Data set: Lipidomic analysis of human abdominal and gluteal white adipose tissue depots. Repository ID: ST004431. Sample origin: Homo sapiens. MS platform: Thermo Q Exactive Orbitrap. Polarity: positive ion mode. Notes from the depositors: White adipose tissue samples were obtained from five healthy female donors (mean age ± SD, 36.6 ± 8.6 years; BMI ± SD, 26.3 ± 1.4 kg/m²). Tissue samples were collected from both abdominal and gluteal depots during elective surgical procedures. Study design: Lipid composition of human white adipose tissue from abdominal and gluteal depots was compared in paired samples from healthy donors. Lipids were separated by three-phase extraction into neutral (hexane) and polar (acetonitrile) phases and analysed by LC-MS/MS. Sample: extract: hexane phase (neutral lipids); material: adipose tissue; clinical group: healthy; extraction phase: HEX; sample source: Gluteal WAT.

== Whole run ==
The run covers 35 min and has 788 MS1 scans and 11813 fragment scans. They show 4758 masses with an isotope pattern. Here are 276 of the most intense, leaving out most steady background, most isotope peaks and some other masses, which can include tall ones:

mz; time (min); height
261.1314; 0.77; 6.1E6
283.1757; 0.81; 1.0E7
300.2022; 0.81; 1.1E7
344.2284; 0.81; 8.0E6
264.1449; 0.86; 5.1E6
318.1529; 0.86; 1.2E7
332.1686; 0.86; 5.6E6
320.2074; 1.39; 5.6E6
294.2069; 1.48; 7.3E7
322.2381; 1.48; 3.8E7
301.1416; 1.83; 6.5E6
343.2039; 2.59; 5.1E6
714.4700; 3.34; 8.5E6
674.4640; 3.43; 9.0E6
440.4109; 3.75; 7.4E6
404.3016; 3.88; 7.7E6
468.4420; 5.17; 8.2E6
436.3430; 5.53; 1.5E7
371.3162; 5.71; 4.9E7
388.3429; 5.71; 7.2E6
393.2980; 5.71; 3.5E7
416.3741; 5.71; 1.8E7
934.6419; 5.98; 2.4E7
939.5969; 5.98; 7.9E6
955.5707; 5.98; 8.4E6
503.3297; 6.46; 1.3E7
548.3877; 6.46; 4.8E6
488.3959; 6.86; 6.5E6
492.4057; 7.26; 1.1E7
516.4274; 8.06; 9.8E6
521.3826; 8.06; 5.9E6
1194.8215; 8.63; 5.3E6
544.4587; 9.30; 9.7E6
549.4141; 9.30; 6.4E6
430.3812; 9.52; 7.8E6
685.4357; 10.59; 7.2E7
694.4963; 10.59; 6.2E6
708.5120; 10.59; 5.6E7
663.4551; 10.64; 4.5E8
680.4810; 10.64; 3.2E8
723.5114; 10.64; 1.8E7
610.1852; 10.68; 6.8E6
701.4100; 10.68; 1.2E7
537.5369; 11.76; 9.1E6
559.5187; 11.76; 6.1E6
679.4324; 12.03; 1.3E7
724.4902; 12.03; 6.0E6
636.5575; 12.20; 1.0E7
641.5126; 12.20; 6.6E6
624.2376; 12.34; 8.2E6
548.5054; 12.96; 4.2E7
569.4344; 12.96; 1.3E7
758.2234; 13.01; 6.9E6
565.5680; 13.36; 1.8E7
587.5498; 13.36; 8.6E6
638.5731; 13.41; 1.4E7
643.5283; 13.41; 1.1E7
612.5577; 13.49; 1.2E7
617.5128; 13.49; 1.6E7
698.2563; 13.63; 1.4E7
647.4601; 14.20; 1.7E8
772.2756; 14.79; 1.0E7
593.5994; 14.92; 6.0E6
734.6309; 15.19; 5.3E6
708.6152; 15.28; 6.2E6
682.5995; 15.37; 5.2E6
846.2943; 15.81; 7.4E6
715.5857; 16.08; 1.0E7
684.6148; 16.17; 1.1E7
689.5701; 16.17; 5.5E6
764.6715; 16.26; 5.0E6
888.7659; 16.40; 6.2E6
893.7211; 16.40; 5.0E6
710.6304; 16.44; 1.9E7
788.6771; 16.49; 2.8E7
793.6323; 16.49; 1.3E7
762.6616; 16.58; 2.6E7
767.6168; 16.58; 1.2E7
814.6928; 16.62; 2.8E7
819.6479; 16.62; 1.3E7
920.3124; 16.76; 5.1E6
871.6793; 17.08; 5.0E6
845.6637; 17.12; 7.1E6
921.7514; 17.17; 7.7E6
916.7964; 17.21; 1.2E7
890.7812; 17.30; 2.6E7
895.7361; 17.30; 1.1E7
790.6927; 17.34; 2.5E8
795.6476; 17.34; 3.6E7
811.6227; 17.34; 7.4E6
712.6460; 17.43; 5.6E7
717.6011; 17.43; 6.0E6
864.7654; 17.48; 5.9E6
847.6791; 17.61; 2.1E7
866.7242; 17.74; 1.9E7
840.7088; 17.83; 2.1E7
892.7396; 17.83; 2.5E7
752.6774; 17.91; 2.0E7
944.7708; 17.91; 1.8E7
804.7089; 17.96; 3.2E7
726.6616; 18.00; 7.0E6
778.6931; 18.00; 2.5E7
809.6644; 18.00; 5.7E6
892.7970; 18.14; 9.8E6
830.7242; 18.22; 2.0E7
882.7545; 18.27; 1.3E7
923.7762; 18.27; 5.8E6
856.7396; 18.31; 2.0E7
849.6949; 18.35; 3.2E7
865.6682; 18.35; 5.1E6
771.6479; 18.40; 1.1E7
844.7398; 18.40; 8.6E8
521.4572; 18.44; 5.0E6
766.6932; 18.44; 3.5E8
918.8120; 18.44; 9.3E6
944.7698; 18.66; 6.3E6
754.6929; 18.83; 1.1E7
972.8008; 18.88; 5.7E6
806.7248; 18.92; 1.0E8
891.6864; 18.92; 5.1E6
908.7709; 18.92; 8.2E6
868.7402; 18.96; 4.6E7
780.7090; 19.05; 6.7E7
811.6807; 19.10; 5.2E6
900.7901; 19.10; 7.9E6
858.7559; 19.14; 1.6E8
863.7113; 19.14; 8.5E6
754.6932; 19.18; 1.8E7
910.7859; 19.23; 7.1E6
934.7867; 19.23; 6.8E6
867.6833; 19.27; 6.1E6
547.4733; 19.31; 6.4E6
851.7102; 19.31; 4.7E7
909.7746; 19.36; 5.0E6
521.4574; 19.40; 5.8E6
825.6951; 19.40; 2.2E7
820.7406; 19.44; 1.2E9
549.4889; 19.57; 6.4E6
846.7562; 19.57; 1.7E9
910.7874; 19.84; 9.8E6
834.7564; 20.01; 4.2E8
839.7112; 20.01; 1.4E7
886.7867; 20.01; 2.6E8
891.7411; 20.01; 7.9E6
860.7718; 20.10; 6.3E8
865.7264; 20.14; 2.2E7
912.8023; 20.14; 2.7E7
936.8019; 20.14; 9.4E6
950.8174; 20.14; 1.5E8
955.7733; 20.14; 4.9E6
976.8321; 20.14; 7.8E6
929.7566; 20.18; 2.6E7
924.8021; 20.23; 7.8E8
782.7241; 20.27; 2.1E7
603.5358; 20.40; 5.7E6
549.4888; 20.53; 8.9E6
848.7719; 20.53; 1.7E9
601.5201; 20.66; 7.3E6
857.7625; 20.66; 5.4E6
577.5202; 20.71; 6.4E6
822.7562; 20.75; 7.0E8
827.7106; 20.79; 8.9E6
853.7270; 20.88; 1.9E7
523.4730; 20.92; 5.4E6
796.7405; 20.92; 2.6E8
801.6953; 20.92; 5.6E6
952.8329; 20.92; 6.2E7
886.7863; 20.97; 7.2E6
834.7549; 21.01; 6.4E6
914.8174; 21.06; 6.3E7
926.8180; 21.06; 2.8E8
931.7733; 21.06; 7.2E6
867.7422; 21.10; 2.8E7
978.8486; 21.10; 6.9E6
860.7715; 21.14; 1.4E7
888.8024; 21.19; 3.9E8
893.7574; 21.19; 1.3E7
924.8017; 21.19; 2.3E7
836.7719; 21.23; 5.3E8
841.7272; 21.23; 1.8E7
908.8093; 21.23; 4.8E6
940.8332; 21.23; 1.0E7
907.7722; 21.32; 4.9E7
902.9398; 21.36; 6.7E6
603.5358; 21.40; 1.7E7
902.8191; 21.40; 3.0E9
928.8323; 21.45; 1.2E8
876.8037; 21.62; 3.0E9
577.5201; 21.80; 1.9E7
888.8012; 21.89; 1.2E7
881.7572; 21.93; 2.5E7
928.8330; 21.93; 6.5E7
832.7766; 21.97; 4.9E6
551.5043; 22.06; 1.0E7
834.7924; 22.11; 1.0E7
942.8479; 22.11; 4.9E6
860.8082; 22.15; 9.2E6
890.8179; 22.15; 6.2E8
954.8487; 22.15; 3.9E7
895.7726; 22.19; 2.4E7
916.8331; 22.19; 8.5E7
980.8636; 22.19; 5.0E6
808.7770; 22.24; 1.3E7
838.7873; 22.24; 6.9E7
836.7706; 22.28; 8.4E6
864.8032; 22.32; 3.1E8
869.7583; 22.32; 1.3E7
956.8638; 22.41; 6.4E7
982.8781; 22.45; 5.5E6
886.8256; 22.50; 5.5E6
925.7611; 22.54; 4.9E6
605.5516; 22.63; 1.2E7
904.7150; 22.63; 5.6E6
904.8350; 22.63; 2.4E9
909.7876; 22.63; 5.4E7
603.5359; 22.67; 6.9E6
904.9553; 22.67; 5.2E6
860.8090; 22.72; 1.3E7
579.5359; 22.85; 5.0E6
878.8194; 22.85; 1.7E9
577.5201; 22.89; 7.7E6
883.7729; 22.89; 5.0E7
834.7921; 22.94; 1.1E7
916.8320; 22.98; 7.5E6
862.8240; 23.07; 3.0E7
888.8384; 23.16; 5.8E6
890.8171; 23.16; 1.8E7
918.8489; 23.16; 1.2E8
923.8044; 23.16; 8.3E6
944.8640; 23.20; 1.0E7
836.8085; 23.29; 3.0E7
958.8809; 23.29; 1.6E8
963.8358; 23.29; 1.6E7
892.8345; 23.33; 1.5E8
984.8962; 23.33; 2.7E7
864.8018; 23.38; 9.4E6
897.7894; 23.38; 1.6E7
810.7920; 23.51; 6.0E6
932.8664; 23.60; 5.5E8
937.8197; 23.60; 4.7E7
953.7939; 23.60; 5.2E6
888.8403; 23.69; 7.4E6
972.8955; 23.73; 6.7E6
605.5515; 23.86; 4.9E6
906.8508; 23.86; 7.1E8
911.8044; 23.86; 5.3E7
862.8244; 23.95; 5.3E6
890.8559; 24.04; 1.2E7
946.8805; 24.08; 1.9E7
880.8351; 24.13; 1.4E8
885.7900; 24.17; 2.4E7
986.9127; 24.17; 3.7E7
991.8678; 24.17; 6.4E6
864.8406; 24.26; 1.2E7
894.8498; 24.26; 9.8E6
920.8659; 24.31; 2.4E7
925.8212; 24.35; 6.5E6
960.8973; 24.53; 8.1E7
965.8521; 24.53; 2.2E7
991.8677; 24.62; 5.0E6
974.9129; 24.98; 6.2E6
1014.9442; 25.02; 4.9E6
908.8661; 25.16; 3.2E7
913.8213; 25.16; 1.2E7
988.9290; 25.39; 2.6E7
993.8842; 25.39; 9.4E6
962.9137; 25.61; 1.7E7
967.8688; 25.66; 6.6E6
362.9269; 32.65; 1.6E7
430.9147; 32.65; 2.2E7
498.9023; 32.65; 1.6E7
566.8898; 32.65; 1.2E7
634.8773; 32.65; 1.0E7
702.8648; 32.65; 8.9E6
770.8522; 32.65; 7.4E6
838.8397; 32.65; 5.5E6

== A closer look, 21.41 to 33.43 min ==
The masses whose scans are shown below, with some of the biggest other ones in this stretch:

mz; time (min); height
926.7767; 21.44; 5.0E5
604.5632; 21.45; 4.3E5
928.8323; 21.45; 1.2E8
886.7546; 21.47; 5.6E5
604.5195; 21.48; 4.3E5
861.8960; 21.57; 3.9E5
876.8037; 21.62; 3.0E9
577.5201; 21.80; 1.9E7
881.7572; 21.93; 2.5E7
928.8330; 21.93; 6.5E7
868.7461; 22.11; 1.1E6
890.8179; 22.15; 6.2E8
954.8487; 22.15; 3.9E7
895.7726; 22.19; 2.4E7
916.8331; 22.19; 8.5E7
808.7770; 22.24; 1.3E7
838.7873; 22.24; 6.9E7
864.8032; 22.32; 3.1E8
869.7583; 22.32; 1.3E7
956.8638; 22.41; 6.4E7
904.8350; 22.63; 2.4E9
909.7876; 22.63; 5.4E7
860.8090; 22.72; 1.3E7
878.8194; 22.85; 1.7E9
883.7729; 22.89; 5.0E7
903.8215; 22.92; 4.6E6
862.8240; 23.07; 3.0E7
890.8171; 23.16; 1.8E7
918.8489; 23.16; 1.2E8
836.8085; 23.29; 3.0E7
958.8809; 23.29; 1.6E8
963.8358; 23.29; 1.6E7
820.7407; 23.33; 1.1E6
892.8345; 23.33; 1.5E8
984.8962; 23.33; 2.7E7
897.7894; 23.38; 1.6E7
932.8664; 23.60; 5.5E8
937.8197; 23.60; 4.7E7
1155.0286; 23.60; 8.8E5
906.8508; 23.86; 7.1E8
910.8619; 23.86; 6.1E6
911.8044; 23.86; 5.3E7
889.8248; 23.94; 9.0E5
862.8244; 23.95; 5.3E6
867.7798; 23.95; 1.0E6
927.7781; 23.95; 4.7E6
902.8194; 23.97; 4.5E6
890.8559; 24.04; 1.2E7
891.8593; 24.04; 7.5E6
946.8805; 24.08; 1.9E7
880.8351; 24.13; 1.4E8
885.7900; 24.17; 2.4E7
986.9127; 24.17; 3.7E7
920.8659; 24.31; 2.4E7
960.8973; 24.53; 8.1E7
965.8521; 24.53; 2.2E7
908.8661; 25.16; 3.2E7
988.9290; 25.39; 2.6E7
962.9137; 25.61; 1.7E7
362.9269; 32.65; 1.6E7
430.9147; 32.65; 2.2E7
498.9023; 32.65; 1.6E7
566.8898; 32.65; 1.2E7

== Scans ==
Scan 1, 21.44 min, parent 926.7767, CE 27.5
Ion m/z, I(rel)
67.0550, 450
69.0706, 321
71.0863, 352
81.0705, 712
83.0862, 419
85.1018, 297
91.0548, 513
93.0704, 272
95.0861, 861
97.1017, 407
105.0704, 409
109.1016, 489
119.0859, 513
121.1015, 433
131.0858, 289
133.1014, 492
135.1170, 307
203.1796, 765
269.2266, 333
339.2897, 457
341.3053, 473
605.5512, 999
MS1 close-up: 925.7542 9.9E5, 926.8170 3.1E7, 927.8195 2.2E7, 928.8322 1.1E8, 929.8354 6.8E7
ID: Small ions: 133.1014 C10H13+, 119.0859 C9H11+, 95.0861 C7H11+, 91.0548 C7H7+, 81.0705 C6H9+. The spectrum may be mixed.

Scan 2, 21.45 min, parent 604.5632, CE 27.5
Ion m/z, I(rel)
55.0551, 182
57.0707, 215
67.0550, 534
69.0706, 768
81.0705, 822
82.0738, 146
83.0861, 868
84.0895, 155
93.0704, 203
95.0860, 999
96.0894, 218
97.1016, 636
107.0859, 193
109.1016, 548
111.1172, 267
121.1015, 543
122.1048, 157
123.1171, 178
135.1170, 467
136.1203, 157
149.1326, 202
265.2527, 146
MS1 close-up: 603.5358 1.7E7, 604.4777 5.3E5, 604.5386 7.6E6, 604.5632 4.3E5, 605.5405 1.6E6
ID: Small ions: 97.1016 C7H13+, 95.0860 C7H11+, 83.0861 C6H11+, 81.0705 C6H9+, 69.0706 C5H9+. The spectrum may be mixed.

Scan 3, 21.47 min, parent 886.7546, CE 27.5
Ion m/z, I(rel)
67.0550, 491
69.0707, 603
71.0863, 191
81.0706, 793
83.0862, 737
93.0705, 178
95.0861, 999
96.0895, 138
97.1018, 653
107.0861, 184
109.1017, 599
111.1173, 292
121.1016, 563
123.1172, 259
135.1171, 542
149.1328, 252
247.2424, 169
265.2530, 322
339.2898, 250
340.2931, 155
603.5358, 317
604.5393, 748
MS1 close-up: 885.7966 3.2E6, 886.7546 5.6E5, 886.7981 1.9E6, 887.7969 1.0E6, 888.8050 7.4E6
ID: Small ions: 97.1018 C7H13+, 95.0861 C7H11+, 83.0862 C6H11+, 81.0706 C6H9+, 69.0707 C5H9+. The spectrum may be mixed.

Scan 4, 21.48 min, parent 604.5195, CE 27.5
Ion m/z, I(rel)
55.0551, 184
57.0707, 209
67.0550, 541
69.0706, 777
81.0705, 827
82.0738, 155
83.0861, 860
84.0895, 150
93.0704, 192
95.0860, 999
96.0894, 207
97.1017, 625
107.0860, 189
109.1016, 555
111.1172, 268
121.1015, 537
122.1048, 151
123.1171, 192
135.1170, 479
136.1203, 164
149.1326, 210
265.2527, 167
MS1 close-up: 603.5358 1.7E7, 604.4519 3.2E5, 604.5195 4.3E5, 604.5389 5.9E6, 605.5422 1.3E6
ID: Small ions: 97.1017 C7H13+, 95.0860 C7H11+, 83.0861 C6H11+, 81.0705 C6H9+, 69.0706 C5H9+. The spectrum may be mixed.

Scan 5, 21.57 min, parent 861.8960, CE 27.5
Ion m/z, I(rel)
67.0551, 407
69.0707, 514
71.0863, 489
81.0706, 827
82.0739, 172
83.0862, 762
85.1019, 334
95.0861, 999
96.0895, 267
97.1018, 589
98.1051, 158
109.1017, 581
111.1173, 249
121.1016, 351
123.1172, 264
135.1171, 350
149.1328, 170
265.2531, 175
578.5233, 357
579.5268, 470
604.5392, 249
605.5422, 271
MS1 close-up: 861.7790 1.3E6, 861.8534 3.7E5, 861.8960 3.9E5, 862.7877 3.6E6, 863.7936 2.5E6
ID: Small ions: 109.1017 C8H13+, 97.1018 C7H13+, 95.0861 C7H11+, 83.0862 C6H11+, 81.0706 C6H9+. The spectrum may be mixed.

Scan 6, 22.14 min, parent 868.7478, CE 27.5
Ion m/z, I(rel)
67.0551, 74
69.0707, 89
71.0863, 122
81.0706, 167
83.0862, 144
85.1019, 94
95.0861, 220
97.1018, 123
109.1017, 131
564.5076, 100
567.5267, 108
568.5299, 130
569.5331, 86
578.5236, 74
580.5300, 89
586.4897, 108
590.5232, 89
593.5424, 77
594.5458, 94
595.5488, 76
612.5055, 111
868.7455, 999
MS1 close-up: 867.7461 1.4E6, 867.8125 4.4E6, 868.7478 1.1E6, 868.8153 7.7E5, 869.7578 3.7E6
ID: Small ions: 109.1017 C8H13+, 97.1018 C7H13+, 95.0861 C7H11+, 83.0862 C6H11+, 81.0706 C6H9+.

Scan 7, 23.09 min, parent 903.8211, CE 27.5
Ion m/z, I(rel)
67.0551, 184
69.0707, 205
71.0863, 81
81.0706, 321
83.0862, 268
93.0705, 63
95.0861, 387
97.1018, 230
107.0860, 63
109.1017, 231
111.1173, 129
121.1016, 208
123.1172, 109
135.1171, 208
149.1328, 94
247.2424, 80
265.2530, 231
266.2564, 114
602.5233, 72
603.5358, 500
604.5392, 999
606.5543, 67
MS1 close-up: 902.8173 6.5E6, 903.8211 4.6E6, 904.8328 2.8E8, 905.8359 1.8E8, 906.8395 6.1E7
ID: Composition C57H108NO6+; not identified further. Likely class: Glycerolipids. What was isolated is the M+1 isotope of that ion.

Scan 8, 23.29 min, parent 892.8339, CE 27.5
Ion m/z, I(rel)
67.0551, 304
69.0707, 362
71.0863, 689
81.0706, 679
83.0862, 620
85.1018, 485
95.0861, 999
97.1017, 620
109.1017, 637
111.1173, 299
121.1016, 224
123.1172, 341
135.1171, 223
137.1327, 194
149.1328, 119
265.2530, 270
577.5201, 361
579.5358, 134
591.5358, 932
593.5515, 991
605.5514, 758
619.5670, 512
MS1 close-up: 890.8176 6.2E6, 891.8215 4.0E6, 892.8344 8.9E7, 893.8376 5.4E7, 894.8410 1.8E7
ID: Fragments: 605.5514 C39H73O4+, 593.5515 C38H73O4+, 591.5358 C38H71O4+, 95.0861 C7H11+, 81.0706 C6H9+, 71.0863 C5H11+. [M+NH4]+ of TG 53:1, C56H106O6 (rule-based lipid annotation).

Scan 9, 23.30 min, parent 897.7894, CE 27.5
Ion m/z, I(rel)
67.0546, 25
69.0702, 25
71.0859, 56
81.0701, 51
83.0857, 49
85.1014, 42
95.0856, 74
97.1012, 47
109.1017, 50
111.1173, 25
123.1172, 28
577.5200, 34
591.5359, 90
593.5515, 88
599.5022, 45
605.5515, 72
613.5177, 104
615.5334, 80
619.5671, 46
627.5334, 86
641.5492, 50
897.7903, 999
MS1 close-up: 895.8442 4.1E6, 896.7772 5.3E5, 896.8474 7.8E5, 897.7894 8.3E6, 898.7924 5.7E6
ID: Comes out with scan 8, and together they fit one molecule, C56H106O6, as [M+NH4]+ there and [M+Na]+ here. So this ion is probably C56H106NaO6+.

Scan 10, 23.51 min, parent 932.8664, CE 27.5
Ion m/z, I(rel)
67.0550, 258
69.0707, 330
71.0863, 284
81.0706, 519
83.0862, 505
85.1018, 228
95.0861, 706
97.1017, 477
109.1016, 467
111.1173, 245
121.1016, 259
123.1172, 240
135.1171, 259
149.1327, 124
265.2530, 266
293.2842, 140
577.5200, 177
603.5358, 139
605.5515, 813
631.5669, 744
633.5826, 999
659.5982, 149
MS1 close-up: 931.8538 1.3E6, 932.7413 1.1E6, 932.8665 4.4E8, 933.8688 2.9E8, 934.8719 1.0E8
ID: Assigned product ions: 633.5826 C41H77O4+, 631.5669 C41H75O4+, 605.5515 C39H73O4+, 95.0861 C7H11+, 83.0862 C6H11+, 81.0706 C6H9+. Lipid: TG 56:2 (C59H110O6, [M+NH4]+). Sum composition; the individual chains are not resolved.

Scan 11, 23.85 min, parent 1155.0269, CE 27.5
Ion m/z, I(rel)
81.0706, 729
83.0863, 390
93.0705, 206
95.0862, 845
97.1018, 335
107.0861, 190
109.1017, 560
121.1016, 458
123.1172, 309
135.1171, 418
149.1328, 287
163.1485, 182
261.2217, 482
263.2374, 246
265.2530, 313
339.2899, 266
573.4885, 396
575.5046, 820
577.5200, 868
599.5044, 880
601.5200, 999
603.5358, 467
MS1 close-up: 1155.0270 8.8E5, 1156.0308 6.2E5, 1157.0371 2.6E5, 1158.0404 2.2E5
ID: Peaks explained: 95.0862 C7H11+, 81.0706 C6H9+. Composition C73H136NO8+; not identified further. Likely class: Glycerolipids.

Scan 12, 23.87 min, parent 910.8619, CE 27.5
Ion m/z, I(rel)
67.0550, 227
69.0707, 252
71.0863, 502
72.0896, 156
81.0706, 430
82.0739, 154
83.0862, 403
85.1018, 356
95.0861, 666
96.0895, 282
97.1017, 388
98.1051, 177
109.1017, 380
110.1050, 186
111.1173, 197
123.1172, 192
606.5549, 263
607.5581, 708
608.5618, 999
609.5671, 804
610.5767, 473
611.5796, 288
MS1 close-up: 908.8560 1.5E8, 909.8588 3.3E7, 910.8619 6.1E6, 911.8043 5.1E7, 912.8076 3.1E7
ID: Small ions: 97.1017 C7H13+, 95.0861 C7H11+, 83.0862 C6H11+, 81.0706 C6H9+, 71.0863 C5H11+.

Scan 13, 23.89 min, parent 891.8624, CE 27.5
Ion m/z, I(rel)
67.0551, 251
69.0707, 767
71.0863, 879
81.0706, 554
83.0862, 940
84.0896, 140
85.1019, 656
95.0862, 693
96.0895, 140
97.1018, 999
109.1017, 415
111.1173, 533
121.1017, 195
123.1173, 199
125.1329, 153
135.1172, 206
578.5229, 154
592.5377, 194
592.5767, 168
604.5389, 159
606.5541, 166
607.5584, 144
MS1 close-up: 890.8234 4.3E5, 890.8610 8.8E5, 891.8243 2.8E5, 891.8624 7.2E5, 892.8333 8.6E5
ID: Tentative composition C57H112NO5+.

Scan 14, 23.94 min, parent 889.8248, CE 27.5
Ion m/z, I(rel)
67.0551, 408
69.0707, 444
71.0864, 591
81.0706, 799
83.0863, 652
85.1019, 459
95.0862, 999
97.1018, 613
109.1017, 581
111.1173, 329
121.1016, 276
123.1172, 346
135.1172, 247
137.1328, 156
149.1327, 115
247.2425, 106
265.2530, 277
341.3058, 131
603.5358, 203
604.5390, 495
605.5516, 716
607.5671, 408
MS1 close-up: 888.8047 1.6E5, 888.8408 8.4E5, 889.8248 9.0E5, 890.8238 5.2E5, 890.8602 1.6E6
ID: Peaks explained: 95.0862 C7H11+, 81.0706 C6H9+. C57H109O6+; most likely C57H108O6 as [M+H]+. No structure assigned.

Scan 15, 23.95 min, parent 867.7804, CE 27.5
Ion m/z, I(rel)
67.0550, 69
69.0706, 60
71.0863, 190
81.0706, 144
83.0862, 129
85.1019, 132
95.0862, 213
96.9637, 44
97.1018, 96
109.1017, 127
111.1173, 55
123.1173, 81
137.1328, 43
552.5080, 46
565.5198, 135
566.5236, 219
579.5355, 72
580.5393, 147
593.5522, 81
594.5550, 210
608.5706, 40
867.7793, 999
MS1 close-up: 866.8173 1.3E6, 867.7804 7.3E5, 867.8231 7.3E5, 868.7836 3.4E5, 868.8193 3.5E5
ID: Tentative composition C55H104NaO5+. Another ion of the same compound would help confirm this. The spectrum may be mixed.

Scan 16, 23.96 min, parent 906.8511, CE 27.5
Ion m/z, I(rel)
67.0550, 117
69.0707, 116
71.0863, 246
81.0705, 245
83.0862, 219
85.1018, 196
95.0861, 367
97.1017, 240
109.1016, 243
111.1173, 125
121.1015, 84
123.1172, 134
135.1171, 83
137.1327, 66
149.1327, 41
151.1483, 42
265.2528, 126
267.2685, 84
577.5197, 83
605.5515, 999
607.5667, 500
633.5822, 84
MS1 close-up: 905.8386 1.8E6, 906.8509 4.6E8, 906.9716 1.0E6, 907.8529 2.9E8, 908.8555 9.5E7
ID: Peaks explained: 607.5667 C39H75O4+, 605.5515 C39H73O4+. [M+NH4]+ of TG 54:1, C57H108O6 (rule-based lipid annotation). Only the total of carbons and double bonds is known.

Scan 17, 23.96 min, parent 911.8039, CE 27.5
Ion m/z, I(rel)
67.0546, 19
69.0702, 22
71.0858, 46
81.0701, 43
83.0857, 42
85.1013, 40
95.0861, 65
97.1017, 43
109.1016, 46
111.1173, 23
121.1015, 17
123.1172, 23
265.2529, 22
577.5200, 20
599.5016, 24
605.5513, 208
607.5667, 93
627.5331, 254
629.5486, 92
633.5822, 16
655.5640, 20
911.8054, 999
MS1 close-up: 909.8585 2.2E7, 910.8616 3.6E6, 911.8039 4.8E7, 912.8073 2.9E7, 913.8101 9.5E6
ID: Appears at about the same time as scan 16, and the two masses fit one molecule, C57H108O6, as [M+NH4]+ there and [M+Na]+ here. The ion is then C57H108NaO6+.

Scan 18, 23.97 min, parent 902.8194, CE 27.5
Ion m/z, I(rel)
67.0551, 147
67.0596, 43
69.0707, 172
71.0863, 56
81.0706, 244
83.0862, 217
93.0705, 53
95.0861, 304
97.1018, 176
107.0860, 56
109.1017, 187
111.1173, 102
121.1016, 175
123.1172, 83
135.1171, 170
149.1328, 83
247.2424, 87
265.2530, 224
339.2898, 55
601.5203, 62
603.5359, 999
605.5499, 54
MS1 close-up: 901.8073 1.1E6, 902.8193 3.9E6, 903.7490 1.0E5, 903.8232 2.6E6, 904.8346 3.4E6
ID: Peaks explained: 603.5359 C39H71O4+, 95.0861 C7H11+. C57H108NO6+; most likely C57H104O6 as [M+NH4]+. No structure assigned. Likely class: Glycerolipids.

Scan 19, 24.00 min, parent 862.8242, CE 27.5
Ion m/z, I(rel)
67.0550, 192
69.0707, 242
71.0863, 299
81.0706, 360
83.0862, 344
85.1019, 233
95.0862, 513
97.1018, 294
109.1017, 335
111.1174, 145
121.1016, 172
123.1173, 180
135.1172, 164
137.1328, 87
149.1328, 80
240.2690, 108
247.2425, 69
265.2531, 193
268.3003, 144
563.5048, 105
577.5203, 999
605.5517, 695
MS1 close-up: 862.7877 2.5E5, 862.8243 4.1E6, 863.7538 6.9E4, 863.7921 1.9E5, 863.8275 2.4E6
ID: Assigned ions: 605.5517 C39H73O4+, 577.5203 C37H69O4+, 109.1017 C8H13+, 95.0862 C7H11+, 83.0862 C6H11+, 81.0706 C6H9+. Tentative composition C55H108NO5+.

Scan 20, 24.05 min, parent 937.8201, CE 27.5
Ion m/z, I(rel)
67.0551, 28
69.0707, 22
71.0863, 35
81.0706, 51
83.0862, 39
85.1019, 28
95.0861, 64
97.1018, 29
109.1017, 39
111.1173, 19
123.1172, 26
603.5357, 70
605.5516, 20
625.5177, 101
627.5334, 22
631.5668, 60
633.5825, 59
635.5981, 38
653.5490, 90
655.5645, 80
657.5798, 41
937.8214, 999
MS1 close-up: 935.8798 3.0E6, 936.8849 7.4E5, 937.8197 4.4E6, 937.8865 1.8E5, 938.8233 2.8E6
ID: This mass peaks at the same time as that of scan 10, and together they fit one molecule, C59H110O6, as [M+NH4]+ there and [M+Na]+ here. That would make the ion C59H110NaO6+.

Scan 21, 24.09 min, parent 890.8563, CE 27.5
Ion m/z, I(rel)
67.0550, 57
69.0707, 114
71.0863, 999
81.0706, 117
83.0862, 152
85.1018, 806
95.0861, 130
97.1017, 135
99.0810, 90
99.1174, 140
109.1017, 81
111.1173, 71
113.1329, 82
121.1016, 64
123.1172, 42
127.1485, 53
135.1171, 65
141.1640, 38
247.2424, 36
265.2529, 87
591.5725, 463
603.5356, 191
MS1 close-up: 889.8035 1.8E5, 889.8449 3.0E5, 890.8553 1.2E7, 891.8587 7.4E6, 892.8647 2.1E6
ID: Fragment formulas: 85.1018 C6H13+, 71.0863 C5H11+. Tentative composition C57H112NO5+.

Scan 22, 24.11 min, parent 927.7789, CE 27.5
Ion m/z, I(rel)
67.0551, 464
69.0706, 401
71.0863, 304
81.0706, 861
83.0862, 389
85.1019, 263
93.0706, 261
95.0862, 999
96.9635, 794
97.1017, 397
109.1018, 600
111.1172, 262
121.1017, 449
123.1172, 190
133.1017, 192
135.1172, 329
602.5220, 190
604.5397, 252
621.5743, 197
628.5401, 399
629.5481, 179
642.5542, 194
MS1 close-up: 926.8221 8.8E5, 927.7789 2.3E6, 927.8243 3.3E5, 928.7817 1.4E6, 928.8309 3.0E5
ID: Tentative composition C57H108KO6+.

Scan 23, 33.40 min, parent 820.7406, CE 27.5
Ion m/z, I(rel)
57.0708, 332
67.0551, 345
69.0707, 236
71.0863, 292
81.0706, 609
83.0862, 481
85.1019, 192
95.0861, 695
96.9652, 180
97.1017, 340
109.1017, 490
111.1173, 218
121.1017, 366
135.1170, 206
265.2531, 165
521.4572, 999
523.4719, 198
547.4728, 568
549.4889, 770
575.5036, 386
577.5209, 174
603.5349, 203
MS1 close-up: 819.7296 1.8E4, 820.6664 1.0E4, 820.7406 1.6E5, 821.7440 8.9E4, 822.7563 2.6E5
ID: Peaks explained: 549.4889 C35H65O4+, 521.4572 C33H61O4+. [M+NH4]+ of TG 48:2, C51H94O6 (rule-based lipid annotation). Only the total of carbons and double bonds is known.

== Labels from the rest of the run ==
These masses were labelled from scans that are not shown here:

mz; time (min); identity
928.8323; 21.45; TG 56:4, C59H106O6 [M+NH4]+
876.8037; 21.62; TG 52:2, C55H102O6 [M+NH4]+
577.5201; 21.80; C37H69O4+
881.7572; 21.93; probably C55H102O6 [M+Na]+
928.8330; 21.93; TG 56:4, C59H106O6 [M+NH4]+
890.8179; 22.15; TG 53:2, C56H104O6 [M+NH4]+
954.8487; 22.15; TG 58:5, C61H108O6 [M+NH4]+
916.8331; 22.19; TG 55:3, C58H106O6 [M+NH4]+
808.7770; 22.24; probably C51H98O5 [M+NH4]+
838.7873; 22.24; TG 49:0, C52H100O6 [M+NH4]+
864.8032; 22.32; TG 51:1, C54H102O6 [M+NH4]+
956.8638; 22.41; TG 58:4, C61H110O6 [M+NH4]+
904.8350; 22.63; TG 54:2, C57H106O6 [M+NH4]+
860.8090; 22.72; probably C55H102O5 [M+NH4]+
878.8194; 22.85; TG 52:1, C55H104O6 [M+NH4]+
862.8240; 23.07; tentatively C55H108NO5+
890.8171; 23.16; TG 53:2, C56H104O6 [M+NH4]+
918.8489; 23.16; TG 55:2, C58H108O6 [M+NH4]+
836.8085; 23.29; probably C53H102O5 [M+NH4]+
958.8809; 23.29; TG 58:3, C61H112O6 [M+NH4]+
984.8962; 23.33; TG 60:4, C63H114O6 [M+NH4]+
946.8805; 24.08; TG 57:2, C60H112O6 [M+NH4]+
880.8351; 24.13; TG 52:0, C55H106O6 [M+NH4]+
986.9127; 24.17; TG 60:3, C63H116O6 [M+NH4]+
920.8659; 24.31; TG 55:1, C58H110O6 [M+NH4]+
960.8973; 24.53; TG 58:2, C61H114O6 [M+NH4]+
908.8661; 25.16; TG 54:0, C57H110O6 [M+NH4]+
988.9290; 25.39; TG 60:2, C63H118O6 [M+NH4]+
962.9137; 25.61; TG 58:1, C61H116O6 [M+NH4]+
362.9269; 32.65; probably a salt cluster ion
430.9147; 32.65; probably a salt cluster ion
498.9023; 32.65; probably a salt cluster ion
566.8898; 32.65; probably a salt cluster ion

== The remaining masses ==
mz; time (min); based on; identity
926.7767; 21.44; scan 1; no label
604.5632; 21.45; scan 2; no label
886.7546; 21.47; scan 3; no label
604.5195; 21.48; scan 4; no label
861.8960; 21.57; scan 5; no label
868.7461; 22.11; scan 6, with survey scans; probably an isotope peak of 867.7454
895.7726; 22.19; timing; probably [M+Na]+ of the molecule that gives 890.8179 (TG 53:2)
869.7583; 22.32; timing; probably [M+Na]+ of the molecule that gives 864.8032 (TG 51:1)
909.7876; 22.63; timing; probably [M+Na]+ of the molecule that gives 904.8350 (TG 54:2)
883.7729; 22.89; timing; probably [M+Na]+ of the molecule that gives 878.8194 (TG 52:1)
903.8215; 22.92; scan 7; perhaps an isotope peak of C57H108NO6+
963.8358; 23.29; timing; probably [M+Na]+ of the molecule that gives 958.8809 (TG 58:3)
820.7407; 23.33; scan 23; TG 48:2, C51H94O6 [M+NH4]+
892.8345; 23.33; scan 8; TG 53:1, C56H106O6 [M+NH4]+
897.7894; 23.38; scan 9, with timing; probably [M+Na]+ of the molecule that gives 892.8345 (TG 53:1)
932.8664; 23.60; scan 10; TG 56:2, C59H110O6 [M+NH4]+
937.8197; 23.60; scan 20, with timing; probably [M+Na]+ of the molecule that gives 932.8664 (TG 56:2)
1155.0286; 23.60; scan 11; C73H136NO8+
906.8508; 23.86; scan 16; TG 54:1, C57H108O6 [M+NH4]+
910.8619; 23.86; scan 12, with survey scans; probably an isotope peak of 906.8508
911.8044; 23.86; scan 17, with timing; probably [M+Na]+ of the molecule that gives 906.8508 (TG 54:1)
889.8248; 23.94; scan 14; probably C57H108O6 [M+H]+
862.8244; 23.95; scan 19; tentatively C55H108NO5+
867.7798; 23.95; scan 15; tentatively C55H104NaO5+ (the spectrum may be mixed)
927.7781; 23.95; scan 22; tentatively C57H108KO6+
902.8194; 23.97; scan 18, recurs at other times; probably C57H104O6 [M+NH4]+ (perhaps background, or a peak's tail)
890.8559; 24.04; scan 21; tentatively C57H112NO5+
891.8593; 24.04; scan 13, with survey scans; probably an isotope peak of 890.8559
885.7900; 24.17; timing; probably [M+Na]+ of the molecule that gives 880.8351 (TG 52:0)
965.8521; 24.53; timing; probably [M+Na]+ of the molecule that gives 960.8973 (TG 58:2)

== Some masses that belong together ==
- At 22.15 min, 2 masses probably come from one molecule, TG 53:2 (C56H104O6): 890.8179 [M+NH4]+ and 895.7726 [M+Na]+.
- At 22.32 min, 2 masses probably come from one molecule, TG 51:1 (C54H102O6): 864.8032 [M+NH4]+ and 869.7583 [M+Na]+.
- At 22.63 min, 2 masses probably come from one molecule, TG 54:2 (C57H106O6): 904.8350 [M+NH4]+ and 909.7876 [M+Na]+.
- At 22.85 min, 2 masses probably come from one molecule, TG 52:1 (C55H104O6): 878.8194 [M+NH4]+ and 883.7729 [M+Na]+.
- At 23.29 min, 2 masses probably come from one molecule, TG 58:3 (C61H112O6): 958.8809 [M+NH4]+ and 963.8358 [M+Na]+.
- At 23.33 min, 2 masses probably come from one molecule, TG 53:1 (C56H106O6): 892.8345 [M+NH4]+ and 897.7894 [M+Na]+.
- At 23.60 min, 2 masses probably come from one molecule, TG 56:2 (C59H110O6): 932.8664 [M+NH4]+ and 937.8197 [M+Na]+.
- At 23.86 min, 2 masses probably come from one molecule, TG 54:1 (C57H108O6): 906.8508 [M+NH4]+ and 911.8044 [M+Na]+.
- At 24.13 min, 2 masses probably come from one molecule, TG 52:0 (C55H106O6): 880.8351 [M+NH4]+ and 885.7900 [M+Na]+.
- At 24.53 min, 2 masses probably come from one molecule, TG 58:2 (C61H114O6): 960.8973 [M+NH4]+ and 965.8521 [M+Na]+.